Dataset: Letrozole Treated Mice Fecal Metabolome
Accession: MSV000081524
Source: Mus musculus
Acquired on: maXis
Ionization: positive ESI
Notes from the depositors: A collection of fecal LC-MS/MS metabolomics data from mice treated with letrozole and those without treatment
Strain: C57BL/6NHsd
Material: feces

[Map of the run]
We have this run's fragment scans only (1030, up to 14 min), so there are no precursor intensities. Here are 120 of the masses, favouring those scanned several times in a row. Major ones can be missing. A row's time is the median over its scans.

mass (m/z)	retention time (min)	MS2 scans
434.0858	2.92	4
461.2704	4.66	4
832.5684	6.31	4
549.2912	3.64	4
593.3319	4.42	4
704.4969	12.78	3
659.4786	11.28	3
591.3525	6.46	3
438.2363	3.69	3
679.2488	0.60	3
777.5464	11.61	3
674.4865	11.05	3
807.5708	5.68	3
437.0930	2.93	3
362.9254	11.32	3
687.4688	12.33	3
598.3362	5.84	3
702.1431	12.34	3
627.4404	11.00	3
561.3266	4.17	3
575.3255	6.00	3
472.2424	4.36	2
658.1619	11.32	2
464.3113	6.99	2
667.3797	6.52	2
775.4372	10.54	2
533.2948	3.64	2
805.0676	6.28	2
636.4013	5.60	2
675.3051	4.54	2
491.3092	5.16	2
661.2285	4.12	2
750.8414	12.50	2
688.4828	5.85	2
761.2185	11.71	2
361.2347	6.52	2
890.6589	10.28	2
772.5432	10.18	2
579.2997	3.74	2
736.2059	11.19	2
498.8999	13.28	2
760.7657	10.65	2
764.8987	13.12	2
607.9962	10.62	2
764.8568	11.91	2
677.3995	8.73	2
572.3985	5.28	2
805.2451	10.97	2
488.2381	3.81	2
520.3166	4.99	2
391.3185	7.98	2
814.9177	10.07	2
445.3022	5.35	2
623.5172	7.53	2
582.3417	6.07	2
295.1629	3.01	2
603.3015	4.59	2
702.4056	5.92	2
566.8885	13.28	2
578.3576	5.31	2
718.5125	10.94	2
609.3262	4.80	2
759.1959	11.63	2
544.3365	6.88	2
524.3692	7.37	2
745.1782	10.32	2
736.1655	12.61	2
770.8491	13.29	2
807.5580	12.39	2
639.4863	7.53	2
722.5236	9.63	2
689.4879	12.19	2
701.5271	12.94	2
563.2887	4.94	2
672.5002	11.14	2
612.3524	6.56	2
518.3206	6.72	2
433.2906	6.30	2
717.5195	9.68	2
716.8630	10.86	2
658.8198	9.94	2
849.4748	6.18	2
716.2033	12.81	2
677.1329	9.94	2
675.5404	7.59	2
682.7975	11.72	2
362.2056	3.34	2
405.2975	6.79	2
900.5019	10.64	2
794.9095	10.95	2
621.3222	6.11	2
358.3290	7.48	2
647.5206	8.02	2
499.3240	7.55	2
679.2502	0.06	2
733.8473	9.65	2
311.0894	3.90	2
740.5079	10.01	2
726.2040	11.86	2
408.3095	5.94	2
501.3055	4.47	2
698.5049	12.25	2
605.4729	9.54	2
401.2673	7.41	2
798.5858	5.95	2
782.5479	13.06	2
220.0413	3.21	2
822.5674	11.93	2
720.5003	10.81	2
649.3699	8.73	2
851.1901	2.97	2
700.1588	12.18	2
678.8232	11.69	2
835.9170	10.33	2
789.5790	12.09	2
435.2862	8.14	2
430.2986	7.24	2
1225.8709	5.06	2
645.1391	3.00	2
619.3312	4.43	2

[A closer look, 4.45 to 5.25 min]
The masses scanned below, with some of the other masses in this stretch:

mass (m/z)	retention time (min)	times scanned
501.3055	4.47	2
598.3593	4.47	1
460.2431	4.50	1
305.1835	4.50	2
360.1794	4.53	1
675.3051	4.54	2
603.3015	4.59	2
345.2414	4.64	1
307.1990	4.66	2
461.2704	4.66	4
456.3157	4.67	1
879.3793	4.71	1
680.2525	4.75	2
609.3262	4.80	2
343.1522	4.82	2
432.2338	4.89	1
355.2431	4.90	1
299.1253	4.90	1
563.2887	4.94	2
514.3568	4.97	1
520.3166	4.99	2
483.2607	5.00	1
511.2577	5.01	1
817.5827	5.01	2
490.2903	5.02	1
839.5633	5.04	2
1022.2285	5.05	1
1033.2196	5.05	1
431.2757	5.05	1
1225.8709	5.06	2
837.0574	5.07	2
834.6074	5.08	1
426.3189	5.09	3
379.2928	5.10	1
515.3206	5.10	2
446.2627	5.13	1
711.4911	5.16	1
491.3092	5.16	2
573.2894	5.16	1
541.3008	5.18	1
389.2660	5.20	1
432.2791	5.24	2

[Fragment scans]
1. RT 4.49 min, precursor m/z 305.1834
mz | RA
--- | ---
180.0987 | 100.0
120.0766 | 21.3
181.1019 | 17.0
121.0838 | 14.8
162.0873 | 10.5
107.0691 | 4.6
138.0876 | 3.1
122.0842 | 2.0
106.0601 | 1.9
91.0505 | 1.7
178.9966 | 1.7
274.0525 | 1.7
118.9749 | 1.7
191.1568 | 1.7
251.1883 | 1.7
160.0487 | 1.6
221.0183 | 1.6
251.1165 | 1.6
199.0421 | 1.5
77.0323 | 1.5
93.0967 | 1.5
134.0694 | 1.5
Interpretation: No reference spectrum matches. Candidate ion formulas, none certain: C17H25N2O3+, score 0.12. Fragments with one fitting formula: 121.0838 C5H13O3+.

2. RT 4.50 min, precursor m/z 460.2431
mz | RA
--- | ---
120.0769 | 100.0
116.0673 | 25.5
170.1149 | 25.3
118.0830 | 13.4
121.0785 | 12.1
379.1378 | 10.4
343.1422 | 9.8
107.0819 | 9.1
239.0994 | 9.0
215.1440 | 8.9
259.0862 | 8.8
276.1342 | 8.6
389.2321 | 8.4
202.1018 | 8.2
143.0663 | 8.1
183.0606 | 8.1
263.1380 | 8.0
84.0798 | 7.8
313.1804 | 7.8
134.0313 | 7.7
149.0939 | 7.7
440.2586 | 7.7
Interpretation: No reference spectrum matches. No formula scored well. Fragments with one fitting formula: 84.0798 C5H10N+.

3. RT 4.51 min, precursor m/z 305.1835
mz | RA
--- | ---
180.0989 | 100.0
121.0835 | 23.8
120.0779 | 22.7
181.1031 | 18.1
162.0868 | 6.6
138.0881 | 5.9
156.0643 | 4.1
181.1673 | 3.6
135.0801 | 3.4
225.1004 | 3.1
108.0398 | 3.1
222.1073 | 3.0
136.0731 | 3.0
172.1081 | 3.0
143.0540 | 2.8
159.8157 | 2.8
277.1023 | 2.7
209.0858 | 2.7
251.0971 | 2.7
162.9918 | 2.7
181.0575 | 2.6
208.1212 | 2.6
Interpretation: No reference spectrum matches. Candidate ion formulas, none certain: C17H25N2O3+, score 0.12. Fragments with one fitting formula: 121.0835 C5H13O3+.

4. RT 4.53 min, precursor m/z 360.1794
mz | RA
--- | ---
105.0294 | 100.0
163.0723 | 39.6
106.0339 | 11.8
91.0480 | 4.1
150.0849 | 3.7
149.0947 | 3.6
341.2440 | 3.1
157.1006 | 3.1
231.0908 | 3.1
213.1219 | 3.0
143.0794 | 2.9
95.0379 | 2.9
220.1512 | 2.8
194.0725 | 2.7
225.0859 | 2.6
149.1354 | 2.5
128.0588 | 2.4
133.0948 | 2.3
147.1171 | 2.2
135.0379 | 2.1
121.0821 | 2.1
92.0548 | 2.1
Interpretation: Ion formula probably C20H26NO5+. This scan alone may not settle the call. Some main peaks are unassigned, so the spectrum may be mixed.

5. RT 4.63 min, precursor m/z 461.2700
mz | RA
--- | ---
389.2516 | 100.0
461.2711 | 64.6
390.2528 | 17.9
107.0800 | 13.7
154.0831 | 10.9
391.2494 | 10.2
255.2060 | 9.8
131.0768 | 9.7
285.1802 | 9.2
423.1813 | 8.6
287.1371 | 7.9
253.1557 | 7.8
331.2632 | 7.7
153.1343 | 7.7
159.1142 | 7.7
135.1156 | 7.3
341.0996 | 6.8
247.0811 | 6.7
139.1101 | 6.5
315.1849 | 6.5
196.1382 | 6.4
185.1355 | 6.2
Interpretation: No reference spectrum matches. No formula scored well. Fragments with one fitting formula: 135.1156 C10H15+, 107.0800 C3H11N2O2+.

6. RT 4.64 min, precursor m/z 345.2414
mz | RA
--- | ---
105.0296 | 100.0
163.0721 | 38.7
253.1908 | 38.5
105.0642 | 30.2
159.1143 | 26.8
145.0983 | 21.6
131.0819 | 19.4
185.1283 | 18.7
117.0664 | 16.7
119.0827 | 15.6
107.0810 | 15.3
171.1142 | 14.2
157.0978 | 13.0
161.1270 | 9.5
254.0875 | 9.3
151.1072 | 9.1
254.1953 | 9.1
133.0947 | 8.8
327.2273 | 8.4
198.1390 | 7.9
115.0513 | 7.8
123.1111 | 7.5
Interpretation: Fragments: 253.1908 C19H25+, 171.1142 C13H15+, 159.1143 C12H15+. C22H33O3+; most likely C22H32O3 as [M+H]+. No structure assigned. Some main peaks are unassigned, so the spectrum may be mixed.

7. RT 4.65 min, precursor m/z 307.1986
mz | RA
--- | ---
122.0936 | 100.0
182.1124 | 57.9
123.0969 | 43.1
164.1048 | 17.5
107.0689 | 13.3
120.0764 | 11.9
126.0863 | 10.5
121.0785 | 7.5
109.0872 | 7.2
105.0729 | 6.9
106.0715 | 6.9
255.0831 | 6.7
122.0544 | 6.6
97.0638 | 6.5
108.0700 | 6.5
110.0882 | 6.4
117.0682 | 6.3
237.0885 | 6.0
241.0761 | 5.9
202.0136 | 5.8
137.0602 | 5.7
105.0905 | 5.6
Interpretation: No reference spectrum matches. No formula scored well. Fragments with one fitting formula: 117.0682 C9H9+, 107.0689 C4H11O3+, 105.0905 C5H13O2+.

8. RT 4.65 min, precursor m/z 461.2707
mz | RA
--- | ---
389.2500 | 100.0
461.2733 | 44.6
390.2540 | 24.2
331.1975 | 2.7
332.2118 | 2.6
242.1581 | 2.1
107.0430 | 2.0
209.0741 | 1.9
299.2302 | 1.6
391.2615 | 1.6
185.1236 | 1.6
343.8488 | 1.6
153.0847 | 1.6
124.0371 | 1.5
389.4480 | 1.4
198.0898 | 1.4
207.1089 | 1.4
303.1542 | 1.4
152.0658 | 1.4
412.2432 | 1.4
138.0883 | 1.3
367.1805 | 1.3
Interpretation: C21H42NaO9+; most likely C21H42O9 as [M+Na]+. No structure assigned. This scan alone may not settle the call. (p = 0.73).
Ranked candidates for C21H42O9 [M+Na]+: CC(O)COC(C)COC(C)COC(C)COC(C)COC(C)COCCC(=O)O (0.17) | CC(O)COC(C)COC(C)COC(C)COC(C)COC(C)COC(C)C(=O)O (in silico) (0.08) | none of these (0.75)

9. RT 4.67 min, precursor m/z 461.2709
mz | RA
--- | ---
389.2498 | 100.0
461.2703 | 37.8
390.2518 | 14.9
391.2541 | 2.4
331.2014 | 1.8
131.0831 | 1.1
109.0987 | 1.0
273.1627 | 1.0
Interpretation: C21H42NaO9+; most likely C21H42O9 as [M+Na]+. No structure assigned. (p = 0.78).
Ranked candidates for C21H42O9 [M+Na]+: CC(O)COC(C)COC(C)COC(C)COC(C)COC(C)COCCC(=O)O (0.24) | CC(O)COC(C)COC(C)COC(C)COC(C)COC(C)COC(C)C(=O)O (in silico) (0.11) | none of these (0.65)

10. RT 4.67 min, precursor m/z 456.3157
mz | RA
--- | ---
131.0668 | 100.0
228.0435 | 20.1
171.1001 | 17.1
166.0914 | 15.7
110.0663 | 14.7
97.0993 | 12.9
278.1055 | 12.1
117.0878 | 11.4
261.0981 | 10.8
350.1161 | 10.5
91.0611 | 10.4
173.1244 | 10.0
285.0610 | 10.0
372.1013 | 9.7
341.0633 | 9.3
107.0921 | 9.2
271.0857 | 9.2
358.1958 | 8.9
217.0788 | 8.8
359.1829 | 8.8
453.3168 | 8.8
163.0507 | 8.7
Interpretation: Appears at about the same time as scan 8, and the two masses fit one molecule, C21H42O9, as [M+Na]+ there and [M+NH4]+ here. The ion is then C21H46NO9+.

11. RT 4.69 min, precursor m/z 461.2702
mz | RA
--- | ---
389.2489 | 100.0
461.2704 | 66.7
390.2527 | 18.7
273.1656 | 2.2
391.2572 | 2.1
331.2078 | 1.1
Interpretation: C21H42NaO9+; most likely C21H42O9 as [M+Na]+. No structure assigned. (p = 0.78).
Ranked candidates for C21H42O9 [M+Na]+: CC(O)COC(C)COC(C)COC(C)COC(C)COC(C)COCCC(=O)O (0.24) | CC(O)COC(C)COC(C)COC(C)COC(C)COC(C)COC(C)C(=O)O (in silico) (0.11) | none of these (0.65)

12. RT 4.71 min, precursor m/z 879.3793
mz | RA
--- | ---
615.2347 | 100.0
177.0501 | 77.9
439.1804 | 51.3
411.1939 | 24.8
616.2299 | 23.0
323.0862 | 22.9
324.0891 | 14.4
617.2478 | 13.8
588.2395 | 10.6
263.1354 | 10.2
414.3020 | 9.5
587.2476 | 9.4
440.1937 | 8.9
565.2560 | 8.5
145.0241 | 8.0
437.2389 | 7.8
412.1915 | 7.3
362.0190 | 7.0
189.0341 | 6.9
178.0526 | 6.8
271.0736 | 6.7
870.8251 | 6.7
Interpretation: Ion formula probably C48H55N4O12+. This scan alone may not settle the call. (p = 0.72)

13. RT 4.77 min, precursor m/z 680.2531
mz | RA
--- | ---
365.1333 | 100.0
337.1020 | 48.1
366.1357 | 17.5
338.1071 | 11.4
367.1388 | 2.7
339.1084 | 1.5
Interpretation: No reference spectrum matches. Candidate ion formulas, none certain: C32H42NO15+, score 0.32.

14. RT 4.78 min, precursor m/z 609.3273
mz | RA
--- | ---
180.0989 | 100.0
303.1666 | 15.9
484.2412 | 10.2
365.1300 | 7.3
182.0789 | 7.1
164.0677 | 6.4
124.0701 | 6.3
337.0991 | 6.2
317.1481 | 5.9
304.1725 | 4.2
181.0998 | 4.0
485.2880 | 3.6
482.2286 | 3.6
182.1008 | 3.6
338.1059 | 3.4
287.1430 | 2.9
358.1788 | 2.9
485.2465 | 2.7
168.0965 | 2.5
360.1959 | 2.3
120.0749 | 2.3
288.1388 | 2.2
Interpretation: C33H45N4O7+; most likely C33H44N4O7 as [M+H]+. No structure assigned. (p = 0.83)

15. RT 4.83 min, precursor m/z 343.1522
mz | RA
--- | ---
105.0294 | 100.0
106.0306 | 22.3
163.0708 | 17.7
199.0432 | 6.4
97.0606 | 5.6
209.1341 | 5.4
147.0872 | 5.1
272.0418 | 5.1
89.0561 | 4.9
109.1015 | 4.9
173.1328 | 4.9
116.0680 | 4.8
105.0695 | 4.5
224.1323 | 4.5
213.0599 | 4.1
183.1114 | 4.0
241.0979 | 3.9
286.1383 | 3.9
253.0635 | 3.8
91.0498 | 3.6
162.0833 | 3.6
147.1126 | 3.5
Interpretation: Composition C20H23O5+; not identified further. Some main peaks are unassigned, so the spectrum may be mixed.

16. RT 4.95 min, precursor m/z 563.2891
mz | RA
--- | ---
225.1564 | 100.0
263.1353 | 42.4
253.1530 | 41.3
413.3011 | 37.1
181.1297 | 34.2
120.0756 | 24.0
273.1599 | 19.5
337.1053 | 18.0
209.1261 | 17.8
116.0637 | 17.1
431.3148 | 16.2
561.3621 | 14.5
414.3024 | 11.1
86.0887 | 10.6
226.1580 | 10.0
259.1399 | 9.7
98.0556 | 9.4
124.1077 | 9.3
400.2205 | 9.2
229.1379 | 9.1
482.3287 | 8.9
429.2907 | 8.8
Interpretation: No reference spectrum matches. No formula scored well.

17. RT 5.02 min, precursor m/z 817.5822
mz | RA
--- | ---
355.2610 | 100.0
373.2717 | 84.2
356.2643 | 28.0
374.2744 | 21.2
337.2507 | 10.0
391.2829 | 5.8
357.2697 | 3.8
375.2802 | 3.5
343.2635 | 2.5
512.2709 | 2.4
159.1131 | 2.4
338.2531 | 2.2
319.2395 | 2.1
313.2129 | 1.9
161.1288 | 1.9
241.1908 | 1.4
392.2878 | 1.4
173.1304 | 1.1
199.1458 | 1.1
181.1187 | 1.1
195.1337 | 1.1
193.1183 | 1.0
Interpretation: Fragment formulas: 373.2717 C24H37O3+, 355.2610 C24H35O2+, 337.2507 C24H33O+. Composition C48H81O10+; not identified further. (p = 1.00) Class: Steroids and steroid derivatives.

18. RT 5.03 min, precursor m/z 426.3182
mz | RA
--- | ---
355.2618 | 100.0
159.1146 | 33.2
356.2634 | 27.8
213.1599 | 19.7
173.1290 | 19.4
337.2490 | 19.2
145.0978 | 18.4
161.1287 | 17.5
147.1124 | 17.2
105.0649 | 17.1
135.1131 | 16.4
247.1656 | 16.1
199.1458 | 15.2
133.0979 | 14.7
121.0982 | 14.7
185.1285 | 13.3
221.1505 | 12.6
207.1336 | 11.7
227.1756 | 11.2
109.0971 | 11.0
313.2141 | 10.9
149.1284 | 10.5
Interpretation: Composition C24H44NO5+; not identified further. This scan alone may not settle the call. Some main peaks are unassigned, so the spectrum may be mixed.

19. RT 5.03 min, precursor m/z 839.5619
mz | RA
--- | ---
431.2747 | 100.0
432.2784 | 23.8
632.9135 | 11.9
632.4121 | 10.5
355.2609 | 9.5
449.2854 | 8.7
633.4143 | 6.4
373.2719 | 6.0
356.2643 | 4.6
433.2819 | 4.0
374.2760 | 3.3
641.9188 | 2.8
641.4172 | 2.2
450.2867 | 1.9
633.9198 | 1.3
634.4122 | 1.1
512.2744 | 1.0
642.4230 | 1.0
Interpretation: Fragment formulas: 373.2719 C24H37O3+, 355.2609 C24H35O2+. Composition C48H80NaO10+; not identified further. (p = 1.00) Class: Steroids and steroid derivatives.

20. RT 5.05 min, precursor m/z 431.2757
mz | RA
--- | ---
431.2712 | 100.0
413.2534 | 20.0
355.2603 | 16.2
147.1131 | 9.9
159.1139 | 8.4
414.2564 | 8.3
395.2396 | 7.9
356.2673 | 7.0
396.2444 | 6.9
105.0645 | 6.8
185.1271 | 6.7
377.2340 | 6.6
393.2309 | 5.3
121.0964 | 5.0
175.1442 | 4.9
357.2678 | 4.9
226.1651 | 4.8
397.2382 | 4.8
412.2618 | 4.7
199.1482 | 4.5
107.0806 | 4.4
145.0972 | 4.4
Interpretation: Assigned ions: 355.2603 C24H35O2+, 159.1139 C12H15+. Ion formula probably C24H40NaO5+.

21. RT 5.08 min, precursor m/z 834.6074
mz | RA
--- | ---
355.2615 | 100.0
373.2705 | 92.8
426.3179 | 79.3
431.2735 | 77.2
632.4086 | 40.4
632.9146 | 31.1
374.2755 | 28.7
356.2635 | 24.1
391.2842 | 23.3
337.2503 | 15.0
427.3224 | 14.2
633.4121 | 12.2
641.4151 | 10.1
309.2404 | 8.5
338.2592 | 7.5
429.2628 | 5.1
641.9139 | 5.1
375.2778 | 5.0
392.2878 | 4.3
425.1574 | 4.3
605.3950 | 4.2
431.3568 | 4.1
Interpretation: Fragments: 373.2705 C24H37O3+, 355.2615 C24H35O2+. Composition C48H84NO10+; not identified further. (p = 0.97) Class: Steroids and steroid derivatives.

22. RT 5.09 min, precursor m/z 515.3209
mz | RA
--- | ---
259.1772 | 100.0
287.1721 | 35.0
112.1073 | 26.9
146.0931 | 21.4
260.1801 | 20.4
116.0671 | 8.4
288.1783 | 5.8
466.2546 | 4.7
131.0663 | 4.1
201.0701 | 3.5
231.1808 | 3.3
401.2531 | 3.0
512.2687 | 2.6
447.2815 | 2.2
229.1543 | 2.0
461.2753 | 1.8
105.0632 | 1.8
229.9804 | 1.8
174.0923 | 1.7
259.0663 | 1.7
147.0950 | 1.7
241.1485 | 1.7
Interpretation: Fragment formulas: 287.1721 C17H23N2O2+, 259.1772 C16H23N2O+. C28H43N4O5+; most likely C28H42N4O5 as [M+H]+. No structure assigned. (p = 0.83) Class: Carboxylic acids and derivatives.

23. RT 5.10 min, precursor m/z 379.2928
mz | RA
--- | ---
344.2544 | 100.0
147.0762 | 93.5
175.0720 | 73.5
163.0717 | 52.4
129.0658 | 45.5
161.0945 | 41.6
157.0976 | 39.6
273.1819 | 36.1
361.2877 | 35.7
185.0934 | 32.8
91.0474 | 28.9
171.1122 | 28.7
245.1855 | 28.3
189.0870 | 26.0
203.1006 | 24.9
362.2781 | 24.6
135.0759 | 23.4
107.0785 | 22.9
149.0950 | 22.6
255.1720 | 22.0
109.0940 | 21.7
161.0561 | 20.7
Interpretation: Ion formula probably C22H39N2O3+.

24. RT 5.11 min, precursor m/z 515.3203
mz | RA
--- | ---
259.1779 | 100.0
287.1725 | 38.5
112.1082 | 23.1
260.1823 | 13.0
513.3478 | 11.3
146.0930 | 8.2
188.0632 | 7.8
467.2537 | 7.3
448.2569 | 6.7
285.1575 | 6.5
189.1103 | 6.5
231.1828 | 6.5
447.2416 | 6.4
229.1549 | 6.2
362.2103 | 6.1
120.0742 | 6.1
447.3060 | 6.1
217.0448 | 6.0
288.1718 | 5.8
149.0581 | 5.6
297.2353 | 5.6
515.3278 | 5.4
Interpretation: Fragments: 287.1725 C17H23N2O2+, 259.1779 C16H23N2O+, 188.0632 C6H10N3O4+. Ion formula probably C28H43N4O5+. (p = 0.57)

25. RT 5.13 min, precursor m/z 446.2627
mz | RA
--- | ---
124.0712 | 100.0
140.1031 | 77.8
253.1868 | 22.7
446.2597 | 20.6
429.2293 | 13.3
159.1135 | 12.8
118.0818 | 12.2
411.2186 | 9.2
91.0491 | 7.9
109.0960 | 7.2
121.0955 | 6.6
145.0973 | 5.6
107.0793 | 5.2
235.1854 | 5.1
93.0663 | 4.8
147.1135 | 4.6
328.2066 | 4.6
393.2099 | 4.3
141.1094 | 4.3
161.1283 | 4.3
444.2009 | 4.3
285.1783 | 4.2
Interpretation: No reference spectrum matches. No formula scored well. Fragments with one fitting formula: 121.0955 C4H13N2O2+, 107.0793 C3H11N2O2+.

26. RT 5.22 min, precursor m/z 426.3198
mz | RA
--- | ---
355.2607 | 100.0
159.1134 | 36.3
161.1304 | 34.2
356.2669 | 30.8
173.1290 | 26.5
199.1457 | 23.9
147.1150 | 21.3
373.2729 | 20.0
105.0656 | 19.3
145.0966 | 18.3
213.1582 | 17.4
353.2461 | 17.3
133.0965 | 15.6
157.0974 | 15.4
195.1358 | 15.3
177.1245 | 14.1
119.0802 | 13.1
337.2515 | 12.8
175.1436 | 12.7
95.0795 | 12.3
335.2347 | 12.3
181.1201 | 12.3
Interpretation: C24H44NO5+; most likely C24H40O5 as [M+NH4]+. No structure assigned.

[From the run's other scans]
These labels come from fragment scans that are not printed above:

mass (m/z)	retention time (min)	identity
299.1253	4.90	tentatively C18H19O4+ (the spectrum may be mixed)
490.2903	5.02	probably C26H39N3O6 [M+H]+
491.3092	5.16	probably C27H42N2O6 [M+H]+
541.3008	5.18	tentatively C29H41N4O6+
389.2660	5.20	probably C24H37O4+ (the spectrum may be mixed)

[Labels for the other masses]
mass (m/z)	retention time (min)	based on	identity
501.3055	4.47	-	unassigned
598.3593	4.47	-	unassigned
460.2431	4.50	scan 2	unassigned
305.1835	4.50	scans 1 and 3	unassigned
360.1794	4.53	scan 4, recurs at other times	tentatively C20H26NO5+ (the spectrum may be mixed) (perhaps background, or a peak's tail)
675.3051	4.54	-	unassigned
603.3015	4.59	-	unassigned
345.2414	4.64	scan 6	probably C22H32O3 [M+H]+ (the spectrum may be mixed)
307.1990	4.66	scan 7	unassigned
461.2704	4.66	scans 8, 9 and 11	probably C21H42O9 [M+Na]+
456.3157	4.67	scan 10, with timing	probably [M+NH4]+ of the molecule that gives 461.2704 (C21H42O9)
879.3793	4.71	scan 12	tentatively C48H55N4O12+
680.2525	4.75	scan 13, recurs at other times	unassigned (perhaps background, or a peak's tail)
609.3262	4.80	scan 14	probably C33H44N4O7 [M+H]+
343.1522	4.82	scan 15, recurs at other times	probably C20H23O5+ (the spectrum may be mixed) (perhaps background, or a peak's tail)
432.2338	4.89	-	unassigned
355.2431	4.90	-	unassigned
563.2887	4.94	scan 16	unassigned
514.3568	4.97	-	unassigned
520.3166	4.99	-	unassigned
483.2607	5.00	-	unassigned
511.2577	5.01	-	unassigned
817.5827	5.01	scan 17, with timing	probably [2M+H]+ of the molecule that gives 426.3189 (C24H40O5)
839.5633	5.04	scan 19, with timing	probably [2M+Na]+ of the molecule that gives 426.3189 (C24H40O5)
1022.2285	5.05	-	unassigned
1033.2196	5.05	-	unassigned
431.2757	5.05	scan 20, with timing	probably [M+Na]+ of the molecule that gives 426.3189 (C24H40O5)
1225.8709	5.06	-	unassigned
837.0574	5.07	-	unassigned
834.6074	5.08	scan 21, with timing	probably [2M+NH4]+ of the molecule that gives 426.3189 (C24H40O5)
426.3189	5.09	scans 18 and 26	probably C24H40O5 [M+NH4]+
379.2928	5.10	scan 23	tentatively C22H39N2O3+
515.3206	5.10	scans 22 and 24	probably C28H42N4O5 [M+H]+
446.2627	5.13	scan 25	unassigned
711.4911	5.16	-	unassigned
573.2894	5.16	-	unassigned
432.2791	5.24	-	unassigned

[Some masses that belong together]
- At 4.66 min, 2 masses probably come from one molecule, C21H42O9: 461.2704 [M+Na]+ and 456.3157 [M+NH4]+.
- At 5.09 min, 5 masses probably come from one molecule, C24H40O5: 426.3189 [M+NH4]+, 431.2757 [M+Na]+, 817.5827 [2M+H]+, 839.5633 [2M+Na]+ and 834.6074 [2M+NH4]+.